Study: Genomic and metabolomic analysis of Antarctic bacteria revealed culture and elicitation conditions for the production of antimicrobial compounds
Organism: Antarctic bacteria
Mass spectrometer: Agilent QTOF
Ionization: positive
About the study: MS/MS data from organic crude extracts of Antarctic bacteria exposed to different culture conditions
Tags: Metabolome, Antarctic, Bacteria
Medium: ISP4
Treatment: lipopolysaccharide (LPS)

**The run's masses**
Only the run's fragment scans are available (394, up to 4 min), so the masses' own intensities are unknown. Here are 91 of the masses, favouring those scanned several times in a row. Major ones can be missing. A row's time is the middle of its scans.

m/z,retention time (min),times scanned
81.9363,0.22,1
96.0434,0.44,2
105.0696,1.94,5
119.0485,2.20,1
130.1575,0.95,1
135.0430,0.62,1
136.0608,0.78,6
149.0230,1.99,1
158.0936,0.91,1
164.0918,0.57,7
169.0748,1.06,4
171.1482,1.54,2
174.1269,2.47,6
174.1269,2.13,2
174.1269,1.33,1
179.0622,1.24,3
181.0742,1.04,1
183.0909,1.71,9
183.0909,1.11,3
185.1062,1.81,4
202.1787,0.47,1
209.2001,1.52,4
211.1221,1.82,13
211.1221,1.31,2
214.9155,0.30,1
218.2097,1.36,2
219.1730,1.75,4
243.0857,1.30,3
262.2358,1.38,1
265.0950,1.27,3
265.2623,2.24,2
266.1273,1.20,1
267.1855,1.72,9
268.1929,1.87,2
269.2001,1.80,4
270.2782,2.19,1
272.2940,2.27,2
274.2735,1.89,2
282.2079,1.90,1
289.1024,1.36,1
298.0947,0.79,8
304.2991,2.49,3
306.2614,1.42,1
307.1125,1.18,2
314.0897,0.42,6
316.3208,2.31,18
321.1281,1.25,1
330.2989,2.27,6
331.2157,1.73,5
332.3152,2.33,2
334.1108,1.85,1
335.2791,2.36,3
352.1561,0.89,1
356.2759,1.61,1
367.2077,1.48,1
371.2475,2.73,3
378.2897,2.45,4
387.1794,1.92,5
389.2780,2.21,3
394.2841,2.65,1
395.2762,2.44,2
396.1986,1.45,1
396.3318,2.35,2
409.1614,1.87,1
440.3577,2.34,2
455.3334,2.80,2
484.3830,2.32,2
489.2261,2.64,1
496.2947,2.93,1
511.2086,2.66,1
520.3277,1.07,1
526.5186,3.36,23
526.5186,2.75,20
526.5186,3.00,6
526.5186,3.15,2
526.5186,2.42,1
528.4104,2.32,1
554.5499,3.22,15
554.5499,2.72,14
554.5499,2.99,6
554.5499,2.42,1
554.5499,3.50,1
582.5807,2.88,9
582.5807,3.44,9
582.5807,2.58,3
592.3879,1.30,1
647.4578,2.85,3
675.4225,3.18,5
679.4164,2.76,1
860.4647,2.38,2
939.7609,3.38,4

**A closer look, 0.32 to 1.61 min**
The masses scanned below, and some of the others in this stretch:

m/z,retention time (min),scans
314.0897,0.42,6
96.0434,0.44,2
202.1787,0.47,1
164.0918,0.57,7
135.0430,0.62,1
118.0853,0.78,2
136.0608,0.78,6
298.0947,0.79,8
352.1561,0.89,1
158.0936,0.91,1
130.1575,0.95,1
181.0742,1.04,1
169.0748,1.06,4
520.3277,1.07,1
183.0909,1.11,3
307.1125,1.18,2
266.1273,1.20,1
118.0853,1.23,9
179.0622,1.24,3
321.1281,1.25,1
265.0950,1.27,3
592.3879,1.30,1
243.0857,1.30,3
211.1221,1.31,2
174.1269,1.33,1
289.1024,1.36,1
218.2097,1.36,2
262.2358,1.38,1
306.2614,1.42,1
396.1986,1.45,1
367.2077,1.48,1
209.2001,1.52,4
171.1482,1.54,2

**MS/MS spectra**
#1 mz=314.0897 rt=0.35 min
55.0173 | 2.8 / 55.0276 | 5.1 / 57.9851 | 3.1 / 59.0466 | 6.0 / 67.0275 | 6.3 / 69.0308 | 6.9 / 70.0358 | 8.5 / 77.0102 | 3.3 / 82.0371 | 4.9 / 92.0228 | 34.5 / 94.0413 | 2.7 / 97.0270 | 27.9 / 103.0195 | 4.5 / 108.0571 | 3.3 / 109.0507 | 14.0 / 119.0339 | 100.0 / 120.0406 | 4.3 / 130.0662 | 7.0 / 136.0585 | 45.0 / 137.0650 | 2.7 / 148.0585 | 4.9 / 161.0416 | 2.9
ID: Ion C11H16N5O4S+, likely [M+H]+ of C11H15N5O4S; structure open.
Candidates for C11H15N5O4S [M+H]+, with the chance of each:
5'-Deoxy-5'-(methylsulfinyl)adenosine, C[S+]([O-])CC1OC(n2cnc3c(N)ncnc32)C(O)C1O: 0.21
other: 0.79
Assigned peaks:
55.0276 C2H3N2+
67.0275 C3H3N2+
92.0228 C4H2N3+
130.0662 C9H8N+ (C2H8N4O4S lost)

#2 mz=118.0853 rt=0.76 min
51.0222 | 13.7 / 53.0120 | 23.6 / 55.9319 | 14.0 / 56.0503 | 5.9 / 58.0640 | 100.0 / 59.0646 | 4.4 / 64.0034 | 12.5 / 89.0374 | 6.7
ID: Composition C5H12NO2+; not identified further.
Assigned peaks:
51.0222 C4H3+
56.0503 C3H6N+ (C2H6O2 lost)
58.0640 C3H8N+ (C2H4O2 lost)

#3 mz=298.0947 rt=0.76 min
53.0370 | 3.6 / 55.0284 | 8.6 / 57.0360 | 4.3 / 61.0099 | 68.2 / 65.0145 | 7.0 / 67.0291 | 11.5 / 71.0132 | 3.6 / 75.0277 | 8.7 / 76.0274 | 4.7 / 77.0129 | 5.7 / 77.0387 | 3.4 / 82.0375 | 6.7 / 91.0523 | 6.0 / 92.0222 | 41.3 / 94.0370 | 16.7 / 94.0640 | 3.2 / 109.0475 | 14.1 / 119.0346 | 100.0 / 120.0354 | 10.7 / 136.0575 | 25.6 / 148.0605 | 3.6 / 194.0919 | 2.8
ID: C11H15N5O3S, seen as [M+H]+. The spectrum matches 5'-methylthioadenosine, CSCC1OC(n2cnc3c(N)ncnc32)C(O)C1O (MSI level 2). Regioisomers cannot be ruled out by MS2.
Assigned peaks:
55.0284 C2H3N2+
61.0099 C2H5S+
65.0145 C3HN2+
67.0291 C3H3N2+
71.0132 C3H3O2+
77.0129 C4HN2+
119.0346 C5H3N4+ (C6H13NO3S lost)

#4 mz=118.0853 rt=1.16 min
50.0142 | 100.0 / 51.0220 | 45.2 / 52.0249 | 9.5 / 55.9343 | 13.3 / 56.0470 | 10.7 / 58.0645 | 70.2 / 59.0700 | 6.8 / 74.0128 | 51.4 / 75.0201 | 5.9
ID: Best ion formula, uncertain: C5H12NO2+.
Assigned peaks:
51.0220 C4H3+
58.0645 C3H8N+ (C2H4O2 lost)

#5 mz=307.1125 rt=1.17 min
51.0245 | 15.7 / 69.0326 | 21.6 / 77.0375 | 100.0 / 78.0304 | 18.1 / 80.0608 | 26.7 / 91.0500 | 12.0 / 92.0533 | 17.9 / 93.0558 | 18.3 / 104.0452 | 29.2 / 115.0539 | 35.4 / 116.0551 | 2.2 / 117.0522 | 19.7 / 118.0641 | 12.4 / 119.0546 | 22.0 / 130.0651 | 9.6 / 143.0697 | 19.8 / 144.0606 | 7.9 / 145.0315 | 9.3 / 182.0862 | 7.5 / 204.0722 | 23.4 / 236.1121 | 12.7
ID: Small ions: 130.0651 C9H8N+, 115.0539 C9H7+.

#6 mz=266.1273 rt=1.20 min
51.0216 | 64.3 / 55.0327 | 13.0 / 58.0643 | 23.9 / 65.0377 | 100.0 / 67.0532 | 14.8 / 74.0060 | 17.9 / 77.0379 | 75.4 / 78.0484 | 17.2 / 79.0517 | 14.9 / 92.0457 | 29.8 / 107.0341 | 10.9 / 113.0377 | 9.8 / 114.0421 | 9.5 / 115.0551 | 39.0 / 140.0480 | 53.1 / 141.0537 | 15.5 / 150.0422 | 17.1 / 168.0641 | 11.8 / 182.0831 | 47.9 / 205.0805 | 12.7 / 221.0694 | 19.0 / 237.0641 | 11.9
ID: Ion C16H16N3O+, likely [M+H]+ of C16H15N3O; structure open. A better scan would help confirm this.
Assigned peaks:
51.0216 C4H3+
58.0643 C3H8N+
65.0377 C5H5+
67.0532 C5H7+ (C11H9N3O lost)
77.0379 C6H5+ (C10H11N3O lost)
113.0377 C9H5+ (C7H11N3O lost)
115.0551 C9H7+ (C7H9N3O lost)
140.0480 C10H6N+ (C6H10N2O lost)
221.0694 C14H9N2O+ (C2H7N lost)

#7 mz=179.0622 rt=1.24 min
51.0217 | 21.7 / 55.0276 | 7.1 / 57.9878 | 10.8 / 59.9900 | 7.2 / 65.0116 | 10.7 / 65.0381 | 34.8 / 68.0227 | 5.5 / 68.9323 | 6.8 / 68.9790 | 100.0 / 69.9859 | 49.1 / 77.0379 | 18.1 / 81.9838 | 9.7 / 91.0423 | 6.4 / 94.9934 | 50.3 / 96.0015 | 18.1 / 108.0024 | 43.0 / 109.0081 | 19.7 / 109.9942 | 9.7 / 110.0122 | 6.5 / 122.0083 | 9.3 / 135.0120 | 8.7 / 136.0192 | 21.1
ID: [M+H]+ of C9H10N2S; best candidate, uncertain: N,N-dimethyl-1,3-benzothiazol-2-amine, CN(C)c1nc2ccccc2s1.
Candidates for C9H10N2S [M+H]+, with the chance of each:
N,N-dimethyl-1,3-benzothiazol-2-amine, CN(C)c1nc2ccccc2s1: 0.60
other: 0.40
Assigned peaks:
51.0217 C4H3+ (C5H8N2S lost)
55.0276 C2H3N2+ (C7H8S lost)
59.9900 CH2NS+ (C8H9N lost)
65.0116 C3HN2+ (C6H10S lost)
65.0381 C5H5+ (C4H6N2S lost)
68.9790 C3HS+ (C6H10N2 lost)
77.0379 C6H5+ (C3H6N2S lost)
94.9934 C5H3S+ (C4H8N2 lost)

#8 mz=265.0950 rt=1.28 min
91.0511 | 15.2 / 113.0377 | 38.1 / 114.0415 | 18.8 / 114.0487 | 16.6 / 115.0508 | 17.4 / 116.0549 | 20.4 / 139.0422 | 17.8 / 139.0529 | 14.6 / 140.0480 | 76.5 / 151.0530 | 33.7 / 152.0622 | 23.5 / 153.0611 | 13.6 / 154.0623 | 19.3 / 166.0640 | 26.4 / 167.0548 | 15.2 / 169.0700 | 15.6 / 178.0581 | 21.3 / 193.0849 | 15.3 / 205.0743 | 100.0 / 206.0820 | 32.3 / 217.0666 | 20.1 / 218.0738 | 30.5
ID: Ion C16H13N2O2+, likely [M+H]+ of C16H12N2O2; structure open. A better scan would help confirm this.
Candidates for C16H12N2O2 [M+H]+, with the chance of each:
Perlolyrine, OCc1ccc(-c2nccc3c2[nH]c2ccccc23)o1: 0.35
OCc1ccc(-c2nccc3[nH]c4ccccc4c23)o1: 0.06
other: 0.59
Assigned peaks:
113.0377 C9H5+ (C7H8N2O2 lost)
115.0508 C4H7N2O2+ (C12H6 lost)
139.0529 C11H7+ (C5H6N2O2 lost)
140.0480 C10H6N+ (C6H7NO2 lost)
151.0530 C12H7+ (C4H6N2O2 lost)
166.0640 C12H8N+ (C4H5NO2 lost)
205.0743 C14H9N2+ (C2H4O2 lost)

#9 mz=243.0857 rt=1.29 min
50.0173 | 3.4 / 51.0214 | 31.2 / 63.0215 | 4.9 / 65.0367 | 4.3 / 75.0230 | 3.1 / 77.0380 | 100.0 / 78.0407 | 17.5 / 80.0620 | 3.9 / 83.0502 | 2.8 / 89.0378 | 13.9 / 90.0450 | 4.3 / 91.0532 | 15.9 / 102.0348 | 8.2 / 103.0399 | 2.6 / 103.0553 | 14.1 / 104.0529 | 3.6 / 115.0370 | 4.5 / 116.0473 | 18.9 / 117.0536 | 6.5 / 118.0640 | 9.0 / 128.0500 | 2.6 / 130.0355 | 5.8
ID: [M+H]+ of lumichrome (C12H10N4O2); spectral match. Cc1cc2nc3[nH]c(=O)[nH]c(=O)c3nc2cc1C No standard was run, so an isomer is possible.
Assigned peaks:
51.0214 C4H3+ (C8H8N4O2 lost)
63.0215 C5H3+ (C7H8N4O2 lost)
77.0380 C6H5+ phenyl
89.0378 C7H5+ (C5H6N4O2 lost)
91.0532 C7H7+ (C5H4N4O2 lost)
102.0348 C7H4N+ (C5H7N3O2 lost)
103.0553 C8H7+ (C4H4N4O2 lost)
118.0640 C8H8N+ (C4H3N3O2 lost)
128.0500 C9H6N+ (C3H5N3O2 lost)

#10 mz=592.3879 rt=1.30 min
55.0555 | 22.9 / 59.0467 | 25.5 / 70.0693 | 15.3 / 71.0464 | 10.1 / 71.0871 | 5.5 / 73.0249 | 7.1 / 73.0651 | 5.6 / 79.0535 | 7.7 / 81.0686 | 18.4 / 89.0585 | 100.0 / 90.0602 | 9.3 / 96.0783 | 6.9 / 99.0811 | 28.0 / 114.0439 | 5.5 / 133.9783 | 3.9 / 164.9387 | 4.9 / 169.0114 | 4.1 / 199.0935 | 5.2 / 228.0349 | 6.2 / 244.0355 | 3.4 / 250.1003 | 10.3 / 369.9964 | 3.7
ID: Small ions: 89.0585 C4H9O2+, 55.0555 C4H7+. Often a marker: 89.0585 (polyethylene glycol unit); isomers are possible.

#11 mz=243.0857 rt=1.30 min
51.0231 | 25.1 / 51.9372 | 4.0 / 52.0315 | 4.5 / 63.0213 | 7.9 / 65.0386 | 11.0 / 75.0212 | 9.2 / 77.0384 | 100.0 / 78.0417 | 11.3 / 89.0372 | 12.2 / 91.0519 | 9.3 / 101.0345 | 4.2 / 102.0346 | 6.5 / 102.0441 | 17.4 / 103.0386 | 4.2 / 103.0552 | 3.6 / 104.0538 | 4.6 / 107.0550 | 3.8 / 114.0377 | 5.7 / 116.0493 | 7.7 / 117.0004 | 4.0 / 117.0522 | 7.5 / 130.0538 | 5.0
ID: Level 3: C12H10N4O2 | [M+H]+ | lumichrome or isomer | Cc1cc2nc3[nH]c(=O)[nH]c(=O)c3nc2cc1C.
Assigned peaks:
51.0231 C4H3+ (C8H8N4O2 lost)
63.0213 C5H3+ (C7H8N4O2 lost)
65.0386 C5H5+ (C7H6N4O2 lost)
77.0384 C6H5+ (C6H6N4O2 lost)
89.0372 C7H5+ (C5H6N4O2 lost)
101.0345 C3H5N2O2+ (C9H6N2 lost)
102.0346 C7H4N+ (C5H7N3O2 lost)
103.0552 C8H7+ (C4H4N4O2 lost)
116.0493 C8H6N+ (C4H5N3O2 lost)

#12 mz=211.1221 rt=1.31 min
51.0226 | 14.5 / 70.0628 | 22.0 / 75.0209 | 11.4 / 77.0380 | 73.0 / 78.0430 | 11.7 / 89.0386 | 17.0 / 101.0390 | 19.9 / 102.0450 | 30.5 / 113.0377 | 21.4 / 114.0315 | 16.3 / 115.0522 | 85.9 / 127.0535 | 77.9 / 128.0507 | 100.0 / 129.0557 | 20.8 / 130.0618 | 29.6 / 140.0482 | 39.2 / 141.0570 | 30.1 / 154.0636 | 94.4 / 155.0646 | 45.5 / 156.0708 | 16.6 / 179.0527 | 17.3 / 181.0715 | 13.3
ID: Ion C14H15N2+, likely [M+H]+ of C14H14N2; structure open.
Candidates for C14H14N2 [M+H]+, with the chance of each:
1-propyl-9H-pyrido[3,4-b]indole, CCCc1nccc2c1[nH]c1ccccc12: 0.41
other: 0.59
Assigned peaks:
51.0226 C4H3+ (C10H12N2 lost)
77.0380 C6H5+ (C8H10N2 lost)
89.0386 C7H5+ (C7H10N2 lost)
101.0390 C8H5+ (C6H10N2 lost)
113.0377 C9H5+ (C5H10N2 lost)
127.0535 C10H7+ (C4H8N2 lost)
128.0507 C9H6N+ (C5H9N lost)
140.0482 C10H6N+ (C4H9N lost)
154.0636 C11H8N+ (C3H7N lost)

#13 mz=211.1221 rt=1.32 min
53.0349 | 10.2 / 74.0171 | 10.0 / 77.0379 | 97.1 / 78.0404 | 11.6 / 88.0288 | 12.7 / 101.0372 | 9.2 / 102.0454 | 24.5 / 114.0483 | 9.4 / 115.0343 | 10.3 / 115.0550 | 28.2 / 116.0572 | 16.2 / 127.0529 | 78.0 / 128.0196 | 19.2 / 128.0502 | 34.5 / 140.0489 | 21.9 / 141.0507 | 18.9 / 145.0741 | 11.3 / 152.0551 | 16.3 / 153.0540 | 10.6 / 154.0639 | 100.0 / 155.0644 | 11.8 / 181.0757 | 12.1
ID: Ion C14H15N2+, likely [M+H]+ of C14H14N2; structure open.
Candidates for C14H14N2 [M+H]+, with the chance of each:
1-propyl-9H-pyrido[3,4-b]indole, CCCc1nccc2c1[nH]c1ccccc12: 0.41
other: 0.59
Assigned peaks:
77.0379 C6H5+ (C8H10N2 lost)
101.0372 C8H5+ (C6H10N2 lost)
115.0550 C9H7+ (C5H8N2 lost)
127.0529 C10H7+ (C4H8N2 lost)
128.0502 C9H6N+ (C5H9N lost)
140.0489 C10H6N+ (C4H9N lost)
145.0741 C9H9N2+ (C5H6 lost)
154.0639 C11H8N+ (C3H7N lost)
181.0757 C12H9N2+ (C2H6 lost)

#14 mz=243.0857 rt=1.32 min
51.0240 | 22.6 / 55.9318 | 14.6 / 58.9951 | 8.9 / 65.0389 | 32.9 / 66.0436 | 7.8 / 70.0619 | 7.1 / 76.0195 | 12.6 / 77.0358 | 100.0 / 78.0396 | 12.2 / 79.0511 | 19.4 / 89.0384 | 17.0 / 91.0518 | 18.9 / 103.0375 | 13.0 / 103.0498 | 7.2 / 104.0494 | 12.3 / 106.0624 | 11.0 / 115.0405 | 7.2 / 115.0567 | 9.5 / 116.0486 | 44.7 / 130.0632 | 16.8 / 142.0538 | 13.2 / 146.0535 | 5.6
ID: C12H10N4O2, [M+H]+: lumichrome or an isomer (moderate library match). Cc1cc2nc3[nH]c(=O)[nH]c(=O)c3nc2cc1C.
Assigned peaks:
51.0240 C4H3+ (C8H8N4O2 lost)
65.0389 C5H5+ (C7H6N4O2 lost)
89.0384 C7H5+ (C5H6N4O2 lost)
104.0494 C7H6N+ (C5H5N3O2 lost)
116.0486 C8H6N+ (C4H5N3O2 lost)
130.0632 C9H8N+ (C3H3N3O2 lost)

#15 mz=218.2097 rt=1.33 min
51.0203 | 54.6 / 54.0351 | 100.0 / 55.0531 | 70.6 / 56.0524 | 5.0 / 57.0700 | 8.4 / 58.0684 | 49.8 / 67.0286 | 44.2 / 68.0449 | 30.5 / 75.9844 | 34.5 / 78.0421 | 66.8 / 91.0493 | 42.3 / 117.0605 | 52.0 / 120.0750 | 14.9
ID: Best ion formula, uncertain: C12H28NO2+. A better scan would help confirm this. Much of the strong signal is not assigned to this ion.

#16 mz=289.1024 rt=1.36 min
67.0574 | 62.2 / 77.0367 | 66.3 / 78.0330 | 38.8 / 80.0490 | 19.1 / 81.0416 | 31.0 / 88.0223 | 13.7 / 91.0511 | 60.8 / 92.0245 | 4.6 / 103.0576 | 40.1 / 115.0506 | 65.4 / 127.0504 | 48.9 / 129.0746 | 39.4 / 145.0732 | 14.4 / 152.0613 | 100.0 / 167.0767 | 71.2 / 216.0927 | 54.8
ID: Formula candidates: C12H21N2O2S2+, score 0.17. Precursor loses C6H10O5 to 127.0504.

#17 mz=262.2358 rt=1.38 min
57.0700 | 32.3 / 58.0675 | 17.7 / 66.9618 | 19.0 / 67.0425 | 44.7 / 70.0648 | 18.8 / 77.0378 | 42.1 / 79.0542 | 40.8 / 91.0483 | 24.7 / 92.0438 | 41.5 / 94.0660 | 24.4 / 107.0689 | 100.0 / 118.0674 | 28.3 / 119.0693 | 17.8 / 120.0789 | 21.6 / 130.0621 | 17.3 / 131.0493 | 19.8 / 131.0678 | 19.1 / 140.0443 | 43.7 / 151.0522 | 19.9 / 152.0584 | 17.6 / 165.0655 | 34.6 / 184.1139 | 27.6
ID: Best ion formula, uncertain: C14H32NO3+. A better scan would help confirm this.

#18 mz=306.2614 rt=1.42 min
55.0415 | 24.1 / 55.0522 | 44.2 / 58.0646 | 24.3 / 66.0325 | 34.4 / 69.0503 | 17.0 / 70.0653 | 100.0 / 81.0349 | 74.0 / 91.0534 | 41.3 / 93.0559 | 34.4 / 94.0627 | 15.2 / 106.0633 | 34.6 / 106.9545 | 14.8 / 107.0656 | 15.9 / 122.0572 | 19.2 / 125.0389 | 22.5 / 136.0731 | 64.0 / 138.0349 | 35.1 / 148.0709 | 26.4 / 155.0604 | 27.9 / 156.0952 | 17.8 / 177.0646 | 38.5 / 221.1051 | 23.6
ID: Best ion formula, uncertain: C16H36NO4+. A better scan would help confirm this.
Assigned peaks:
58.0646 C3H8N+
66.0325 C4H4N+
70.0653 C4H8N+
81.0349 C5H5O+
91.0534 C7H7+
93.0559 C3H9O3+
106.0633 C7H8N+

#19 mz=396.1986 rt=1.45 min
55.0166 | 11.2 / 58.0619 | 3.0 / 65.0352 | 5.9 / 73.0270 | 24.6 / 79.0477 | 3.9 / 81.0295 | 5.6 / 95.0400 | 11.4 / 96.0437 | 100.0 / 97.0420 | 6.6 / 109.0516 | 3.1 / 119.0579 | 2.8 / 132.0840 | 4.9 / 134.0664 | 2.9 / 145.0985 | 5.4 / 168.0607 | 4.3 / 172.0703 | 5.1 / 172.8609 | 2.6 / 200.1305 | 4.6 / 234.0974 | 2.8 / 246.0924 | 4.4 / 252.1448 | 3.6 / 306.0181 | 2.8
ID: Small ions: 73.0270 C3H5O2+, 55.0166 C3H3O+.

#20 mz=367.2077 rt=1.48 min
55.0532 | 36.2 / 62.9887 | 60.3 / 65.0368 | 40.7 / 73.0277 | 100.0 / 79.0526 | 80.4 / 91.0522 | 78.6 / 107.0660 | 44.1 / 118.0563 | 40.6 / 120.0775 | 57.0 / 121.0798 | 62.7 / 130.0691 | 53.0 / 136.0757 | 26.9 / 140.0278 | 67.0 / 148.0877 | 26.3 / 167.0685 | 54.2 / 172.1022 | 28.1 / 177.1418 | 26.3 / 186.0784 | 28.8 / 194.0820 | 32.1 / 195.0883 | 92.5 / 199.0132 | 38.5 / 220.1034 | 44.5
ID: Small ions: 73.0277 C3H5O2+, 55.0532 C4H7+.

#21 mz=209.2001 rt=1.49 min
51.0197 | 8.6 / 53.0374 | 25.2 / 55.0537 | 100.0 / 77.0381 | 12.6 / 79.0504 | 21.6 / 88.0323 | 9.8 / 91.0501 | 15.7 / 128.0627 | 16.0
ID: Composition C13H25N2+; not identified further. A better scan would help confirm this.
Candidates for C13H24N2 [M+H]+, with the chance of each:
N,N'-dicyclohexylmethanimidamide, C(=NC1CCCCC1)NC1CCCCC1: 0.13
other: 0.87
Assigned peaks:
53.0374 C4H5+ (C9H20N2 lost)
55.0537 C4H7+ (C9H18N2 lost)
77.0381 C6H5+

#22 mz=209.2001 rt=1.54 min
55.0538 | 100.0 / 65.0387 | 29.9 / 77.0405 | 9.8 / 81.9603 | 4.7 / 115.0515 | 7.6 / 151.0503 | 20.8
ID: Composition C13H25N2+; not identified further.
Assigned peaks:
55.0538 C4H7+ (C9H18N2 lost)
65.0387 C5H5+ (C8H20N2 lost)

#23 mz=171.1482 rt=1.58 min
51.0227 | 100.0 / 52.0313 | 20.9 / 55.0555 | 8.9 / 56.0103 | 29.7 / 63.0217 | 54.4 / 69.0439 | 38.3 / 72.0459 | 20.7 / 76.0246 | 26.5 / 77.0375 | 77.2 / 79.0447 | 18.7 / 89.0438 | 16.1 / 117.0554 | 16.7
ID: Ion C9H19N2O+, likely [M+H]+ of C9H18N2O; structure open. A better scan would help confirm this.
Assigned peaks:
51.0227 C4H3+
55.0555 C4H7+ (C5H12N2O lost)
63.0217 C5H3+
69.0439 C3H5N2+ (C6H14O lost)
77.0375 C6H5+

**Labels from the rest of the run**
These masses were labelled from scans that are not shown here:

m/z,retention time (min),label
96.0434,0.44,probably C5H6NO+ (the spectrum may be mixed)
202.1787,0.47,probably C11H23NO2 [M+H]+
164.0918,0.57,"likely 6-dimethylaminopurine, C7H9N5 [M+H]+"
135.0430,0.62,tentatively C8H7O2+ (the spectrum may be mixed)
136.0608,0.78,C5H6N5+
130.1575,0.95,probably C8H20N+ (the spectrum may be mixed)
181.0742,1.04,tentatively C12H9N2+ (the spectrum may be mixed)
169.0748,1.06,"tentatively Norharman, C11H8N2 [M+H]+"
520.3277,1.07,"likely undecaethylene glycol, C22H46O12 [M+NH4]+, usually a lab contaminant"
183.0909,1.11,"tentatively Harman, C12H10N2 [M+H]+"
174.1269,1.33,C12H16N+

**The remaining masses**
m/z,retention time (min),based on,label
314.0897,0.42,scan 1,probably C11H15N5O4S [M+H]+
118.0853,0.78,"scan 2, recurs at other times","C5H12NO2+ (perhaps background, or a peak's tail)"
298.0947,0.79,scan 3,"putatively 5'-methylthioadenosine, C11H15N5O3S [M+H]+"
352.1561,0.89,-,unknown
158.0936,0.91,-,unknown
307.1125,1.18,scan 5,unknown
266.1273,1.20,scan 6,probably C16H15N3O [M+H]+
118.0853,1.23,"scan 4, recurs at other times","tentatively C5H12NO2+ (perhaps background, or a peak's tail)"
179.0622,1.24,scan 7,"tentatively N,N-dimethyl-1,3-benzothiazol-2-amine, C9H10N2S [M+H]+, usually a lab contaminant"
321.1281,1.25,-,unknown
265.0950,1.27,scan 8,probably C16H12N2O2 [M+H]+
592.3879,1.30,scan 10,unknown
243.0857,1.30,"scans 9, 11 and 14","putatively lumichrome, C12H10N4O2 [M+H]+"
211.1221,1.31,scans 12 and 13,probably C14H14N2 [M+H]+
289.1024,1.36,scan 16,unknown
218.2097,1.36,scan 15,tentatively C12H28NO2+ (the spectrum may be mixed)
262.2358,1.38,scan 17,tentatively C14H32NO3+
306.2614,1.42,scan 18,tentatively C16H36NO4+
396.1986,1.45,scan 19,unknown
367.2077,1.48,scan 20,unknown
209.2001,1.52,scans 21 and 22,probably C13H25N2+
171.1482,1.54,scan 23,probably C9H18N2O [M+H]+